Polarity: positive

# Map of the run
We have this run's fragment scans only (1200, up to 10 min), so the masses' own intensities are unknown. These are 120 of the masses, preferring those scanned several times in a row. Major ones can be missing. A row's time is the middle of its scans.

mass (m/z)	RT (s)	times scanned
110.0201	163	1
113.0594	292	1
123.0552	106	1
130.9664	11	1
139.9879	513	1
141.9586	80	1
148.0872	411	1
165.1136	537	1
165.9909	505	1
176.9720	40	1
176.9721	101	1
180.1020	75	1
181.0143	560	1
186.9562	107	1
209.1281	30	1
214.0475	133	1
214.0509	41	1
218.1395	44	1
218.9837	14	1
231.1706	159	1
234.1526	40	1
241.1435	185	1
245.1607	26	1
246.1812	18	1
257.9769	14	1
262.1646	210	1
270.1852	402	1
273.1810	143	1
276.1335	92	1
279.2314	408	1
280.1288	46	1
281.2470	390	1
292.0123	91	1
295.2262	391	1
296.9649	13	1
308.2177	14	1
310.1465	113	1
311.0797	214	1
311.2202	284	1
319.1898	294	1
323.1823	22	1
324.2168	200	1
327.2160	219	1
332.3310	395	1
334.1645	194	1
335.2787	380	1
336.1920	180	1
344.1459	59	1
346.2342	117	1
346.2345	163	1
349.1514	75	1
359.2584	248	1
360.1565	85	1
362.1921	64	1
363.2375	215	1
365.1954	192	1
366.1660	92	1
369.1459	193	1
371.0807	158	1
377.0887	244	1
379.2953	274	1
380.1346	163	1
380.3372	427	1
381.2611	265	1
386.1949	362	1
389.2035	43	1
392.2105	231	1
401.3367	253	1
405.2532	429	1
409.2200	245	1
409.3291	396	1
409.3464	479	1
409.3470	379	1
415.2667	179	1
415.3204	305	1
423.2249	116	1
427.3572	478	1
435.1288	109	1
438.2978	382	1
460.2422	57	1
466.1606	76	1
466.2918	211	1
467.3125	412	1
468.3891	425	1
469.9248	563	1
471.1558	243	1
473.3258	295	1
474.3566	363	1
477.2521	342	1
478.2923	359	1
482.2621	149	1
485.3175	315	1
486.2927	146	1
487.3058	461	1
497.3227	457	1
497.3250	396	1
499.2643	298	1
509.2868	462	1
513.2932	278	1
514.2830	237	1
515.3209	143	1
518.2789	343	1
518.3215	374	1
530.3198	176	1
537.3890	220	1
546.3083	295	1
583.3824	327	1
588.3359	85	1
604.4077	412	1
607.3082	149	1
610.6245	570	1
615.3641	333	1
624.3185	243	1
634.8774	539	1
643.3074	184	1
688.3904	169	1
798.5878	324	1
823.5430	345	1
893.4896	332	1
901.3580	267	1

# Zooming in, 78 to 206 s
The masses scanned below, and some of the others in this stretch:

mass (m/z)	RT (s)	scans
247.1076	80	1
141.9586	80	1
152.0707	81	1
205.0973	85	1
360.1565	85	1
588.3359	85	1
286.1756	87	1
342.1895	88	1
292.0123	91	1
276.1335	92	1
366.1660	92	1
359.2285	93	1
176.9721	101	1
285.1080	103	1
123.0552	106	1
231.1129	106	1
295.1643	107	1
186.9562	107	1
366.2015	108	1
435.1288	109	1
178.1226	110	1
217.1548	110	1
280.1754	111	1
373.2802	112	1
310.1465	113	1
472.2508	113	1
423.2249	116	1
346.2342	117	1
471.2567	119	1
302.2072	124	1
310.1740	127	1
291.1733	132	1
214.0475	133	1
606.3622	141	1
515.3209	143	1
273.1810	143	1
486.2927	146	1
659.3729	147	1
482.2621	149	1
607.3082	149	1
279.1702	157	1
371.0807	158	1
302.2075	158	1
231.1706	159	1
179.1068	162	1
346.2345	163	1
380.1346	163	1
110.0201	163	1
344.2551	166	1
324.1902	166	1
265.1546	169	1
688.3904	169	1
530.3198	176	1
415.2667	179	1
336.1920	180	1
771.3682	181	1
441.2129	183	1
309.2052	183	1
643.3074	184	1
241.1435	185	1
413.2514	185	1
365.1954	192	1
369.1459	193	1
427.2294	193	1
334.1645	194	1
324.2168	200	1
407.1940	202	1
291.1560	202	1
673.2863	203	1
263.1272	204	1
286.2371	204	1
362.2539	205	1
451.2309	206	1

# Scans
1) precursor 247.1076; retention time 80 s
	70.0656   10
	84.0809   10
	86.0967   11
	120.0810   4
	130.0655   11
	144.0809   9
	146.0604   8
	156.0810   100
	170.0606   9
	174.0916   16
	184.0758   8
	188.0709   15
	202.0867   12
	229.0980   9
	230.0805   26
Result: Ion C13H15N2O3+, likely [M+H]+ of C13H14N2O3; structure open.
Structure candidates for C13H14N2O3 [M+H]+, most likely first:
- 0.43 O=C(O)C1Cc2c([nH]c3ccccc23)C(CO)N1
- 0.04 2-amino-5-(1H-indol-3-yl)-4-oxopentanoic acid, NC(CC(=O)Cc1c[nH]c2ccccc12)C(=O)O
- 0.53 not listed
Peak assignments:
- 70.0656 = C4H8N+
- 84.0809 = C5H10N+
- 120.0810 = C8H10N+
- 130.0655 = C9H8N+
- 144.0809 = C10H10N+
- 146.0604 = C9H8NO+
- 156.0810 = C11H10N+ (loss of C2H5NO3)
- 170.0606 = C11H8NO+ (loss of C2H7NO2)
- 174.0916 = C11H12NO+ (loss of C2H3NO2)
- 184.0758 = C12H10NO+ (loss of CH5NO2)
- 188.0709 = C11H10NO2+ (loss of C2H5NO)
- 202.0867 = C12H12NO2+ (loss of CH3NO)
- 229.0980 = C13H13N2O2+ (loss of H2O)
- 230.0805 = C13H12NO3+ (loss of NH3)

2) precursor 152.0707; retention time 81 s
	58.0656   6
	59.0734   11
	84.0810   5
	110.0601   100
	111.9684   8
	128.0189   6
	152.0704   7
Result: Composition C8H10NO2+; not identified further.
Peak assignments:
- 110.0601 = C6H8NO+ (loss of C2H2O)
- 152.0704 = C8H10NO2+ (precursor)

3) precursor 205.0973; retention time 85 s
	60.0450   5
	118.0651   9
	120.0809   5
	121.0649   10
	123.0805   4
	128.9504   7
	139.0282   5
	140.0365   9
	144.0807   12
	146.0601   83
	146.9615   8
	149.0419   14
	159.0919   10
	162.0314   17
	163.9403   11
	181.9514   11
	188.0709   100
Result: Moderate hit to Tryptophan, NC(Cc1c[nH]c2ccccc12)C(=O)O; C11H12N2O2 as [M+H]+. The formula is firmer than the structure. The spectrum does not separate it from O=C(O)CNCc1c[nH]c2ccccc12.
Peak assignments:
- 118.0651 = C8H8N+ (loss of C3H5NO2)
- 144.0807 = C10H10N+ (loss of CH3NO2)
- 146.0601 = C9H8NO+ (loss of C2H5NO)
- 159.0919 = C10H11N2+ (loss of CH2O2)
- 188.0709 = C11H10NO2+ (loss of NH3)

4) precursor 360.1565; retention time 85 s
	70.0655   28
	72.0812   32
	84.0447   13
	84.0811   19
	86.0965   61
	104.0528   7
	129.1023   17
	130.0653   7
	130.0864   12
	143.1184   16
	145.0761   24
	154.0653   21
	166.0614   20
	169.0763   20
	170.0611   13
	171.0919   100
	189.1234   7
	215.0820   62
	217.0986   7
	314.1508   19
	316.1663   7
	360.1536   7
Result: Ion C18H22N3O5+, likely [M+H]+ of C18H21N3O5; structure open.
Structure candidates for C18H21N3O5 [M+H]+, most likely first:
- 0.10 CC(C)C(NC(=O)C1Cc2c([nH]c3ccccc23)C(C(=O)O)N1)C(=O)O (in silico)
- 0.90 not listed
Peak assignments:
- 70.0655 = C4H8N+
- 72.0812 = C4H10N+
- 84.0447 = C4H6NO+
- 84.0811 = C5H10N+
- 86.0965 = C5H12N+
- 129.1023 = C6H13N2O+
- 130.0653 = C9H8N+
- 130.0864 = C6H12NO2+
- 143.1184 = C7H15N2O+
- 145.0761 = C9H9N2+
- 154.0653 = C11H8N+
- 166.0614 = C7H8N3O2+
- 169.0763 = C11H9N2+
- 170.0611 = C11H8NO+
- 171.0919 = C11H11N2+
- 189.1234 = C8H17N2O3+
- 215.0820 = C12H11N2O2+
- 217.0986 = C12H13N2O2+
- 314.1508 = C17H20N3O3+ (loss of CH2O2)
- 316.1663 = C17H22N3O3+ (loss of CO2)
- 360.1536 = C18H22N3O5+ (precursor)

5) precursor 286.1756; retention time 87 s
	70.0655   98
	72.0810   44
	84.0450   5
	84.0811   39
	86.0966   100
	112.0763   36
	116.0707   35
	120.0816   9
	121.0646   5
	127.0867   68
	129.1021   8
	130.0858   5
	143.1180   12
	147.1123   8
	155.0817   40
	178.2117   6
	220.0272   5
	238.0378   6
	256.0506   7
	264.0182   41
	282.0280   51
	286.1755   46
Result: Ion C13H24N3O4+, likely [M+H]+ of C13H23N3O4; structure open. Class: Carboxylic acids and derivatives.
Peak assignments:
- 70.0655 = C4H8N+
- 72.0810 = C4H10N+
- 84.0450 = C4H6NO+
- 84.0811 = C5H10N+
- 86.0966 = C5H12N+
- 112.0763 = C6H10NO+
- 116.0707 = C5H10NO2+
- 120.0816 = C8H10N+
- 121.0646 = C8H9O+
- 127.0867 = C6H11N2O+
- 129.1021 = C6H13N2O+
- 130.0858 = C6H12NO2+
- 143.1180 = C7H15N2O+
- 147.1123 = C6H15N2O2+
- 155.0817 = C7H11N2O2+
- 286.1755 = C13H24N3O4+ (precursor)

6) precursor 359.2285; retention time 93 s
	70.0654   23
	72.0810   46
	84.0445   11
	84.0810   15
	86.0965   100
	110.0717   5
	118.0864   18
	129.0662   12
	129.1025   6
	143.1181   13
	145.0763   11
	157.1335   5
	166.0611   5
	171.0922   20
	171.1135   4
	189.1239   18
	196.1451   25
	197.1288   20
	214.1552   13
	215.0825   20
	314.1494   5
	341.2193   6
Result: Ion C16H31N4O5+, likely [M+H]+ of C16H30N4O5; structure open.
Structure candidates for C16H30N4O5 [M+H]+, most likely first:
- 0.12 Gln-Leu-Val, CC(C)CC(NC(=O)C(N)CCC(N)=O)C(=O)NC(C(=O)O)C(C)C
- 0.08 Gln-Ile-Val, CCC(C)C(NC(=O)C(N)CCC(N)=O)C(=O)NC(C(=O)O)C(C)C
- 0.80 not listed
Peak assignments:
- 70.0654 = C4H8N+
- 72.0810 = C4H10N+
- 84.0445 = C4H6NO+
- 84.0810 = C5H10N+
- 86.0965 = C5H12N+
- 110.0717 = C5H8N3+
- 118.0864 = C5H12NO2+
- 129.0662 = C5H9N2O2+
- 129.1025 = C6H13N2O+
- 143.1181 = C7H15N2O+
- 145.0763 = C9H9N2+
- 157.1335 = C8H17N2O+
- 166.0611 = C7H8N3O2+
- 171.0922 = C11H11N2+
- 171.1135 = C8H15N2O2+
- 189.1239 = C8H17N2O3+
- 196.1451 = C10H18N3O+
- 197.1288 = C10H17N2O2+
- 214.1552 = C10H20N3O2+
- 341.2193 = C16H29N4O4+ (loss of H2O)

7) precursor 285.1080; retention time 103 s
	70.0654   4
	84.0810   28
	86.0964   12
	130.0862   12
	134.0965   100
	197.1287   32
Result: Ion C12H17N2O6+; neutral C12H16N2O6, RDBE 6; structure open.
Peak assignments:
- 70.0654 = C4H8N+
- 84.0810 = C5H10N+
- 86.0964 = C5H12N+
- 130.0862 = C6H12NO2+
- 134.0965 = C9H12N+
- 197.1287 = C10H17N2O2+ (loss of C2O4)

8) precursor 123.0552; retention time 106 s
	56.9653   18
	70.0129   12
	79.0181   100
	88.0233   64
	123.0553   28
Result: Ion C6H7N2O+, likely [M+H]+ of C6H6N2O; structure open. Class: Pyridines and derivatives.
Structure candidates for C6H6N2O [M+H]+, most likely first:
- 0.42 Nicotinamide, NC(=O)c1cccnc1
- 0.58 not listed
Peak assignments:
- 79.0181 = C5H3O+ (loss of CH4N2)
- 123.0553 = C6H7N2O+ (precursor)

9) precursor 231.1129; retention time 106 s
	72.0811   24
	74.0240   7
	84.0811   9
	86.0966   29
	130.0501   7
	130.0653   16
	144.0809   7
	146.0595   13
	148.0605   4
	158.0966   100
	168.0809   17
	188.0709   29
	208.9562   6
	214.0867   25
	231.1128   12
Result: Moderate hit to Tetrahydroharman-3-carboxylic acid, CC1NC(C(=O)O)Cc2c1[nH]c1ccccc21; C13H14N2O2 as [M+H]+. The formula is firmer than the structure.
Peak assignments:
- 74.0240 = C2H4NO2+
- 130.0653 = C9H8N+
- 144.0809 = C10H10N+ (loss of C3H5NO2)
- 146.0595 = C9H8NO+ (loss of C4H7NO)
- 158.0966 = C11H12N+ (loss of C2H3NO2)
- 168.0809 = C12H10N+ (loss of CH5NO2)
- 188.0709 = C11H10NO2+ (loss of C2H5N)
- 214.0867 = C13H12NO2+ (loss of NH3)
- 231.1128 = C13H15N2O2+ (precursor)

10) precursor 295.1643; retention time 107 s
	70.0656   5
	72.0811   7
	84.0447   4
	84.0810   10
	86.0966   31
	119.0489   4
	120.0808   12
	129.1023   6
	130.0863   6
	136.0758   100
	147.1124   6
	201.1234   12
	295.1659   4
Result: Formula C15H22N2O4, ion [M+H]+. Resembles H-Tyr-Leu-OH (CC(C)CC(NC(=O)C(N)Cc1ccc(O)cc1)C(=O)O) but not peak for peak; possibly an isomer.
Peak assignments:
- 70.0656 = C4H8N+
- 72.0811 = C4H10N+
- 84.0447 = C4H6NO+
- 84.0810 = C5H10N+
- 86.0966 = C5H12N+
- 119.0489 = C8H7O+
- 120.0808 = C8H10N+
- 129.1023 = C6H13N2O+
- 130.0863 = C6H12NO2+
- 136.0758 = C8H10NO+
- 295.1659 = C15H23N2O4+ (precursor)

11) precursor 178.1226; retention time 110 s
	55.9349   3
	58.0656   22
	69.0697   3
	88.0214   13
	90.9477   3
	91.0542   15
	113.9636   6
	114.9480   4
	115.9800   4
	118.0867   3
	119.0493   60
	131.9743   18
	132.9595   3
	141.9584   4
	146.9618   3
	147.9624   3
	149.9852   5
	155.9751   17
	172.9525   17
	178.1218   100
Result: Composition C11H16NO+; not identified further.
Peak assignments:
- 58.0656 = C3H8N+
- 69.0697 = C5H9+
- 91.0542 = C7H7+ (loss of C4H9NO)
- 119.0493 = C8H7O+ (loss of C3H9N)
- 178.1218 = C11H16NO+ (precursor)

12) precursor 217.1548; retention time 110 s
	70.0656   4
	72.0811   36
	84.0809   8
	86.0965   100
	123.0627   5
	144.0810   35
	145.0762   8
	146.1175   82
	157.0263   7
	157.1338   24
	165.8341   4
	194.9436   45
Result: Ion C10H21N2O3+, likely [M+H]+ of C10H20N2O3; structure open. Class: Carboxylic acids and derivatives.
Peak assignments:
- 70.0656 = C4H8N+
- 72.0811 = C4H10N+
- 84.0809 = C5H10N+
- 86.0965 = C5H12N+
- 146.1175 = C7H16NO2+ (loss of C3H5NO)
- 157.1338 = C8H17N2O+ (loss of C2H4O2)

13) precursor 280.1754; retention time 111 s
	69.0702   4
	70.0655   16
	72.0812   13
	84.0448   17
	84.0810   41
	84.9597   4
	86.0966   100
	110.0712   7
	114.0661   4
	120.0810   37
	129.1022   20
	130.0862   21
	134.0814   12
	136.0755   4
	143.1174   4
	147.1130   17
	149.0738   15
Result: Composition C12H26NO6+; not identified further. This ion alone may not settle the call.
Peak assignments:
- 69.0702 = C5H9+
- 70.0655 = C4H8N+
- 72.0812 = C4H10N+
- 84.0448 = C4H6NO+
- 84.0810 = C5H10N+
- 86.0966 = C5H12N+
- 120.0810 = C8H10N+
- 130.0862 = C6H12NO2+
- 134.0814 = C5H12NO3+
- 136.0755 = C8H10NO+

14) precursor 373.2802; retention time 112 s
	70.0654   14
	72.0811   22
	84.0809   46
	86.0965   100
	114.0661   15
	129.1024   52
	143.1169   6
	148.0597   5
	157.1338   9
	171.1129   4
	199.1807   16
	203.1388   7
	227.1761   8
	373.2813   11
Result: [M+H]+ of C18H36N4O4; a weak lead is Ile-Lys-Leu, CCC(C)C(N)C(=O)NC(CCCCN)C(=O)NC(CC(C)C)C(=O)O or something close to it. Class: Polypeptides.
Peak assignments:
- 70.0654 = C4H8N+
- 72.0811 = C4H10N+
- 84.0809 = C5H10N+
- 86.0965 = C5H12N+
- 114.0661 = C4H8N3O+
- 129.1024 = C6H13N2O+
- 148.0597 = C5H10NO4+
- 157.1338 = C8H17N2O+
- 171.1129 = C8H15N2O2+
- 199.1807 = C11H23N2O+
- 203.1388 = C9H19N2O3+
- 227.1761 = C12H23N2O2+
- 373.2813 = C18H37N4O4+ (precursor)

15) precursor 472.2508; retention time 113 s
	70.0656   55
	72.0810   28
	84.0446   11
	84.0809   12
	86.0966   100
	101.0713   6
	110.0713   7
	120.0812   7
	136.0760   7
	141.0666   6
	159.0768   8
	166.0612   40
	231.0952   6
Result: Small ions: 136.0760 C8H10NO+, 120.0812 C8H10N+, 110.0713 C5H8N3+, 101.0713 C4H9N2O+, 86.0966 C5H12N+, 84.0809 C5H10N+, 84.0446 C4H6NO+, 72.0810 C4H10N+, 70.0656 C4H8N+. Often a marker: 86.0966 (leucine or isoleucine immonium), 70.0656 (proline immonium); isomers are possible.

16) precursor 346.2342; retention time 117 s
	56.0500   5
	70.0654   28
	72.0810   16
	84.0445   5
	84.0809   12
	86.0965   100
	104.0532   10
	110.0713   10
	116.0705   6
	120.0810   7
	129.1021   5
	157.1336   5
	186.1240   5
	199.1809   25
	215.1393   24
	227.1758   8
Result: Ion C16H32N3O5+, likely [M+H]+ of C16H31N3O5; structure open.
Peak assignments:
- 56.0500 = C3H6N+
- 70.0654 = C4H8N+
- 72.0810 = C4H10N+
- 84.0445 = C4H6NO+
- 84.0809 = C5H10N+
- 86.0965 = C5H12N+
- 110.0713 = C5H8N3+
- 116.0705 = C5H10NO2+
- 120.0810 = C8H10N+
- 129.1021 = C6H13N2O+
- 157.1336 = C8H17N2O+
- 186.1240 = C8H16N3O2+
- 199.1809 = C11H23N2O+
- 215.1393 = C10H19N2O3+
- 227.1758 = C12H23N2O2+

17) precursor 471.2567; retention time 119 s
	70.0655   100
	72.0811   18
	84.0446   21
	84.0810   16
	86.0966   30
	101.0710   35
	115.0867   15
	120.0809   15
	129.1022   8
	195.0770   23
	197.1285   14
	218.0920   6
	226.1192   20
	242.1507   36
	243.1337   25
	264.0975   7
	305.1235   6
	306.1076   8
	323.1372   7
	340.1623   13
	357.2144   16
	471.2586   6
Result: Ion C20H35N6O7+, likely [M+H]+ of C20H34N6O7; structure open.
Structure candidates for C20H34N6O7 [M+H]+, most likely first:
- 0.09 CC(C)CC(NC(=O)C(CCC(N)=O)NC(=O)C1CCCN1C(=O)C(N)CC(N)=O)C(=O)O (in silico)
- 0.04 CCC(C)C(NC(=O)C(CCC(N)=O)NC(=O)C1CCCN1C(=O)C(N)CC(N)=O)C(=O)O (in silico)
- 0.87 not listed
Peak assignments:
- 70.0655 = C4H8N+
- 72.0811 = C4H10N+
- 84.0446 = C4H6NO+
- 84.0810 = C5H10N+
- 86.0966 = C5H12N+
- 101.0710 = C4H9N2O+
- 115.0867 = C5H11N2O+
- 120.0809 = C8H10N+
- 129.1022 = C6H13N2O+
- 195.0770 = C9H11N2O3+
- 197.1285 = C10H17N2O2+
- 218.0920 = C11H12N3O2+
- 226.1192 = C10H16N3O3+
- 242.1507 = C11H20N3O3+
- 243.1337 = C11H19N2O4+
- 264.0975 = C12H14N3O4+
- 340.1623 = C14H22N5O5+
- 357.2144 = C16H29N4O5+
- 471.2586 = C20H35N6O7+ (precursor)

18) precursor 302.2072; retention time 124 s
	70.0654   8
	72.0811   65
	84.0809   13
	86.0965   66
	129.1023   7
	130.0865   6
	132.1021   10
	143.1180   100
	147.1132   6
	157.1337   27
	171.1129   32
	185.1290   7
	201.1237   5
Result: Ion C14H28N3O4+, likely [M+H]+ of C14H27N3O4; structure open.
Structure candidates for C14H27N3O4 [M+H]+, most likely first:
- 0.18 Ala-Val-Ile, CCC(C)C(NC(=O)C(NC(=O)C(C)N)C(C)C)C(=O)O
- 0.12 Ala-Val-Leu, CC(C)CC(NC(=O)C(NC(=O)C(C)N)C(C)C)C(=O)O
- 0.70 not listed
Peak assignments:
- 70.0654 = C4H8N+
- 72.0811 = C4H10N+
- 84.0809 = C5H10N+
- 86.0965 = C5H12N+
- 129.1023 = C6H13N2O+
- 130.0865 = C6H12NO2+
- 132.1021 = C6H14NO2+
- 143.1180 = C7H15N2O+
- 147.1132 = C6H15N2O2+
- 157.1337 = C8H17N2O+
- 171.1129 = C8H15N2O2+
- 185.1290 = C9H17N2O2+
- 201.1237 = C9H17N2O3+

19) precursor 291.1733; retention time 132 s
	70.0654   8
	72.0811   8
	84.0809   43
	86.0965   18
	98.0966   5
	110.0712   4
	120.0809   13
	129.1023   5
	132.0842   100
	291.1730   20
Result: Ion C13H27N2O3S+, likely [M+H]+ of C13H26N2O3S; structure open.
Peak assignments:
- 70.0654 = C4H8N+
- 72.0811 = C4H10N+
- 84.0809 = C5H10N+
- 86.0965 = C5H12N+
- 98.0966 = C6H12N+
- 120.0809 = C8H10N+
- 129.1023 = C6H13N2O+
- 132.0842 = C6H14NS+
- 291.1730 = C13H27N2O3S+ (precursor)

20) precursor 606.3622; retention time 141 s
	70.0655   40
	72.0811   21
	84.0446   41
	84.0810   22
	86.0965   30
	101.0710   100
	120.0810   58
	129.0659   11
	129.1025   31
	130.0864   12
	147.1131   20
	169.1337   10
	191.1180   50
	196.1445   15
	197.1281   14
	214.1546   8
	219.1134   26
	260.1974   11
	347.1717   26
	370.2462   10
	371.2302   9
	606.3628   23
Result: Ion C29H48N7O7+, likely [M+H]+ of C29H47N7O7; structure open. Class: Polypeptides.
Structure candidates for C29H47N7O7 [M+H]+, most likely first:
- 0.12 CCC(C)C(NC(=O)C(CCC(N)=O)NC(=O)C(Cc1ccccc1)NC(=O)C(C)N)C(=O)NC(CCCCN)C(=O)O (in silico)
- 0.88 not listed
Peak assignments:
- 70.0655 = C4H8N+
- 72.0811 = C4H10N+
- 84.0446 = C4H6NO+
- 84.0810 = C5H10N+
- 86.0965 = C5H12N+
- 101.0710 = C4H9N2O+
- 120.0810 = C8H10N+
- 129.0659 = C5H9N2O2+
- 129.1025 = C6H13N2O+
- 130.0864 = C6H12NO2+
- 147.1131 = C6H15N2O2+
- 169.1337 = C9H17N2O+
- 191.1180 = C11H15N2O+
- 196.1445 = C10H18N3O+
- 197.1281 = C10H17N2O2+
- 214.1546 = C10H20N3O2+
- 219.1134 = C12H15N2O2+
- 260.1974 = C12H26N3O3+
- 347.1717 = C17H23N4O4+
- 370.2462 = C17H32N5O4+
- 371.2302 = C17H31N4O5+
- 606.3628 = C29H48N7O7+ (precursor)

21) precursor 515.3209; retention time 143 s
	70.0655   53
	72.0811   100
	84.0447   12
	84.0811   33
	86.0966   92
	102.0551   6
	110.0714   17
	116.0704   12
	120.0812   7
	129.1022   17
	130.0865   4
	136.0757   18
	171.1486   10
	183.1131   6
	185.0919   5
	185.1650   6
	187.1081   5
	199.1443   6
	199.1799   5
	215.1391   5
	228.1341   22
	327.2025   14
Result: Small ions: 120.0812 C8H10N+, 116.0704 C5H10NO2+, 102.0551 C4H8NO2+, 86.0966 C5H12N+, 84.0811 C5H10N+, 84.0447 C4H6NO+, 72.0811 C4H10N+, 70.0655 C4H8N+. Often a marker: 86.0966 (leucine or isoleucine immonium), 84.0811 (lysine or pipecolate immonium), 70.0655 (proline immonium); isomers are possible.

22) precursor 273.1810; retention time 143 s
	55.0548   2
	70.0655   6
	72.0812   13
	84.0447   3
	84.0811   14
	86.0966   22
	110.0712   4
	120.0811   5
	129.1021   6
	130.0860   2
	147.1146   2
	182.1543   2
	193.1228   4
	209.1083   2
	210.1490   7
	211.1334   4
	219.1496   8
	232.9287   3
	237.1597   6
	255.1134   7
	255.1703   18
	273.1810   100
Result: Best ion formula, uncertain: C13H25N2O4+.
Peak assignments:
- 55.0548 = C4H7+
- 70.0655 = C4H8N+
- 72.0812 = C4H10N+
- 84.0447 = C4H6NO+
- 84.0811 = C5H10N+
- 86.0966 = C5H12N+
- 120.0811 = C8H10N+
- 129.1021 = C6H13N2O+
- 130.0860 = C6H12NO2+
- 182.1543 = C11H20NO+ (loss of C2H5NO3)
- 193.1228 = C12H17O2+
- 210.1490 = C12H20NO2+ (loss of CH5NO2)
- 211.1334 = C12H19O3+ (loss of CH6N2O)
- 219.1496 = C13H19N2O+ (loss of 3 H2O)
- 237.1597 = C13H21N2O2+ (loss of 2 H2O)
- 255.1703 = C13H23N2O3+ (loss of H2O)
- 273.1810 = C13H25N2O4+ (precursor)

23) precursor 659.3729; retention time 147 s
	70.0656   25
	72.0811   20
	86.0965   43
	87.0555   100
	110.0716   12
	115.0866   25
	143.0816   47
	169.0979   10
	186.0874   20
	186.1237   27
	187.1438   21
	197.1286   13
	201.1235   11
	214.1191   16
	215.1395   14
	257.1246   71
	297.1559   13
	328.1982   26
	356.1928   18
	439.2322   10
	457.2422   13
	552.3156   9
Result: Small ions: 143.0816 C6H11N2O2+, 115.0866 C5H11N2O+, 87.0555 C3H7N2O+, 86.0965 C5H12N+, 72.0811 C4H10N+, 70.0656 C4H8N+. Often a marker: 86.0965 (leucine or isoleucine immonium), 70.0656 (proline immonium); isomers are possible.

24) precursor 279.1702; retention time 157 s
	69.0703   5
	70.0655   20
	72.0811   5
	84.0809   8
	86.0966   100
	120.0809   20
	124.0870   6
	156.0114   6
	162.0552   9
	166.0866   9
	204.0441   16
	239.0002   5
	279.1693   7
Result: Ion C15H23N2O3+, likely [M+H]+ of C15H22N2O3; structure open. Class: Carboxylic acids and derivatives.
Structure candidates for C15H22N2O3 [M+H]+, most likely first:
- 0.16 H-Ile-Phe, CCC(C)C(N)C(=O)NC(Cc1ccccc1)C(=O)O
- 0.12 H-Leu-Phe-OH, CC(C)CC(N)C(=O)NC(Cc1ccccc1)C(=O)O
- 0.72 not listed
Peak assignments:
- 69.0703 = C5H9+
- 70.0655 = C4H8N+
- 72.0811 = C4H10N+
- 84.0809 = C5H10N+
- 86.0966 = C5H12N+
- 120.0809 = C8H10N+
- 162.0552 = C9H8NO2+
- 166.0866 = C9H12NO2+
- 279.1693 = C15H23N2O3+ (precursor)

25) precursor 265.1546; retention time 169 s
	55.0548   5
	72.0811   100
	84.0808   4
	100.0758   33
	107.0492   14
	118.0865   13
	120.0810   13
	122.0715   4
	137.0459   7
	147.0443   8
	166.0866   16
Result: Ion C14H21N2O3+, likely [M+H]+ of C14H20N2O3; structure open. Class: Carboxylic acids and derivatives.
Structure candidates for C14H20N2O3 [M+H]+, most likely first:
- 0.39 Valylphenylalanine, CC(C)C(N)C(=O)NC(Cc1ccccc1)C(=O)O
- 0.61 not listed
Peak assignments:
- 55.0548 = C4H7+
- 72.0811 = C4H10N+
- 84.0808 = C5H10N+
- 100.0758 = C5H10NO+
- 107.0492 = C7H7O+
- 118.0865 = C5H12NO2+
- 120.0810 = C8H10N+
- 147.0443 = C9H7O2+
- 166.0866 = C9H12NO2+ (loss of C5H9NO)

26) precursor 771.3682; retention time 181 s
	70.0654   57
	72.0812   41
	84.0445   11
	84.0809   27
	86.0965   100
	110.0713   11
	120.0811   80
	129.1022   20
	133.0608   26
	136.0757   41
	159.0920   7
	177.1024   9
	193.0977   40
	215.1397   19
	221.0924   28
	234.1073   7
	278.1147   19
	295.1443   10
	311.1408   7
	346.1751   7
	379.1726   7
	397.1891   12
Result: Small ions: 159.0920 C10H11N2+, 120.0811 C8H10N+, 110.0713 C5H8N3+, 86.0965 C5H12N+, 84.0809 C5H10N+, 84.0445 C4H6NO+, 72.0812 C4H10N+, 70.0654 C4H8N+. Often a marker: 120.0811 (phenylalanine immonium), 86.0965 (leucine or isoleucine immonium), 84.0809 (lysine or pipecolate immonium); isomers are possible.

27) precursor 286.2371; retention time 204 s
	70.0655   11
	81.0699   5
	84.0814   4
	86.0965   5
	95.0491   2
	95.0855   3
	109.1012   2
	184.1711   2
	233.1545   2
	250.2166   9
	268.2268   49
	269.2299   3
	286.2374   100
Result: Ion C16H32NO3+, likely [M+H]+ of C16H31NO3; structure open.
Structure candidates for C16H31NO3 [M+H]+, most likely first:
- 0.13 CC1NC(CCCCCCCCCC(=O)O)CCC1O (in silico)
- 0.87 not listed
Peak assignments:
- 70.0655 = C4H8N+
- 81.0699 = C6H9+
- 84.0814 = C5H10N+
- 86.0965 = C5H12N+
- 95.0491 = C6H7O+
- 95.0855 = C7H11+
- 109.1012 = C8H13+
- 250.2166 = C16H28NO+ (loss of 2 H2O)
- 268.2268 = C16H30NO2+ (loss of H2O)
- 286.2374 = C16H32NO3+ (precursor)

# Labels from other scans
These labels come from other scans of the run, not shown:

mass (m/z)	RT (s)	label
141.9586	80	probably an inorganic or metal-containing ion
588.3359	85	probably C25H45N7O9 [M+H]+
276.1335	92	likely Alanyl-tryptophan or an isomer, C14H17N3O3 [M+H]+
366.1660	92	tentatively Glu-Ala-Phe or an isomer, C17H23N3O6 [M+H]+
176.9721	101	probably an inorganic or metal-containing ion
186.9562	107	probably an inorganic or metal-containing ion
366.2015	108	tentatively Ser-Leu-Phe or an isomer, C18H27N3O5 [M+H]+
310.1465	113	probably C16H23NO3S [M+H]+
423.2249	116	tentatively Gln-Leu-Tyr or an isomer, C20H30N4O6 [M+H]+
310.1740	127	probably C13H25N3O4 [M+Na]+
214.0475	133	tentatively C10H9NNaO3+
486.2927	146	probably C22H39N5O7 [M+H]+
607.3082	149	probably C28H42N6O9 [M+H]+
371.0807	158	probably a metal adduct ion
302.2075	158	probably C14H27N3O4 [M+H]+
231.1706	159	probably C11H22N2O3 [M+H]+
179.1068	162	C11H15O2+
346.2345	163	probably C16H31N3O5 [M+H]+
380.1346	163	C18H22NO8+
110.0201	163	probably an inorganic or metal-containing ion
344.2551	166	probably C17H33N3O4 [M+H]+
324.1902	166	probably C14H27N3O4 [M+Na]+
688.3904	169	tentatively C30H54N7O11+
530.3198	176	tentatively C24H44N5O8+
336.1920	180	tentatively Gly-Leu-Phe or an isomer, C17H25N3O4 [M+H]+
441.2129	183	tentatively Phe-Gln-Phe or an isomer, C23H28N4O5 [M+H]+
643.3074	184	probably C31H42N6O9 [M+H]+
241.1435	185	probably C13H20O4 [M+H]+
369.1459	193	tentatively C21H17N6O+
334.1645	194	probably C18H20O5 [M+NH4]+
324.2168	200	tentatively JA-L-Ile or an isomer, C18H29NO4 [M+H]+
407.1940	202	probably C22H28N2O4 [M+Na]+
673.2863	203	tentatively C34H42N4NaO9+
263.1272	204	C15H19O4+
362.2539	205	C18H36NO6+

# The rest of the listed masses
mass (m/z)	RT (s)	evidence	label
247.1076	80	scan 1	probably C13H14N2O3 [M+H]+
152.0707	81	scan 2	C8H10NO2+
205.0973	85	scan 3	tentatively Tryptophan or an isomer, C11H12N2O2 [M+H]+
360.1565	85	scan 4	probably C18H21N3O5 [M+H]+
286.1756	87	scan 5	probably C13H23N3O4 [M+H]+
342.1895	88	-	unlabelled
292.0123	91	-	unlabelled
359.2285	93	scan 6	probably C16H30N4O5 [M+H]+
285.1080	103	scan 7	C12H17N2O6+
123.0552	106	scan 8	probably C6H6N2O [M+H]+
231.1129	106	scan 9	tentatively Tetrahydroharman-3-carboxylic acid or an isomer, C13H14N2O2 [M+H]+
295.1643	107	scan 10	tentatively H-Tyr-Leu-OH or an isomer, C15H22N2O4 [M+H]+
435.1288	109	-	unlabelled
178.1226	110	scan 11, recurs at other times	C11H16NO+ (perhaps background, or a peak's tail)
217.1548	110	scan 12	probably C10H20N2O3 [M+H]+
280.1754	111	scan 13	probably C12H26NO6+
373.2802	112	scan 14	tentatively Ile-Lys-Leu or an isomer, C18H36N4O4 [M+H]+
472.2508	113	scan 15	unlabelled
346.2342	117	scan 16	probably C16H31N3O5 [M+H]+
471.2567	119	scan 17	probably C20H34N6O7 [M+H]+
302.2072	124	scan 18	probably C14H27N3O4 [M+H]+
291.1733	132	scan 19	probably C13H26N2O3S [M+H]+
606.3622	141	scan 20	probably C29H47N7O7 [M+H]+
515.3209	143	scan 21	unlabelled
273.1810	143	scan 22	tentatively C13H25N2O4+
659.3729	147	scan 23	unlabelled
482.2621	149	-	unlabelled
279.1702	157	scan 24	probably C15H22N2O3 [M+H]+
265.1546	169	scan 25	probably C14H20N2O3 [M+H]+
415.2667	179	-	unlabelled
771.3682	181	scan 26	unlabelled
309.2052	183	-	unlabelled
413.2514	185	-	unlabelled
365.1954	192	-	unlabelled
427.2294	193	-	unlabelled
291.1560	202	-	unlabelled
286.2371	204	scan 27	probably C16H31NO3 [M+H]+
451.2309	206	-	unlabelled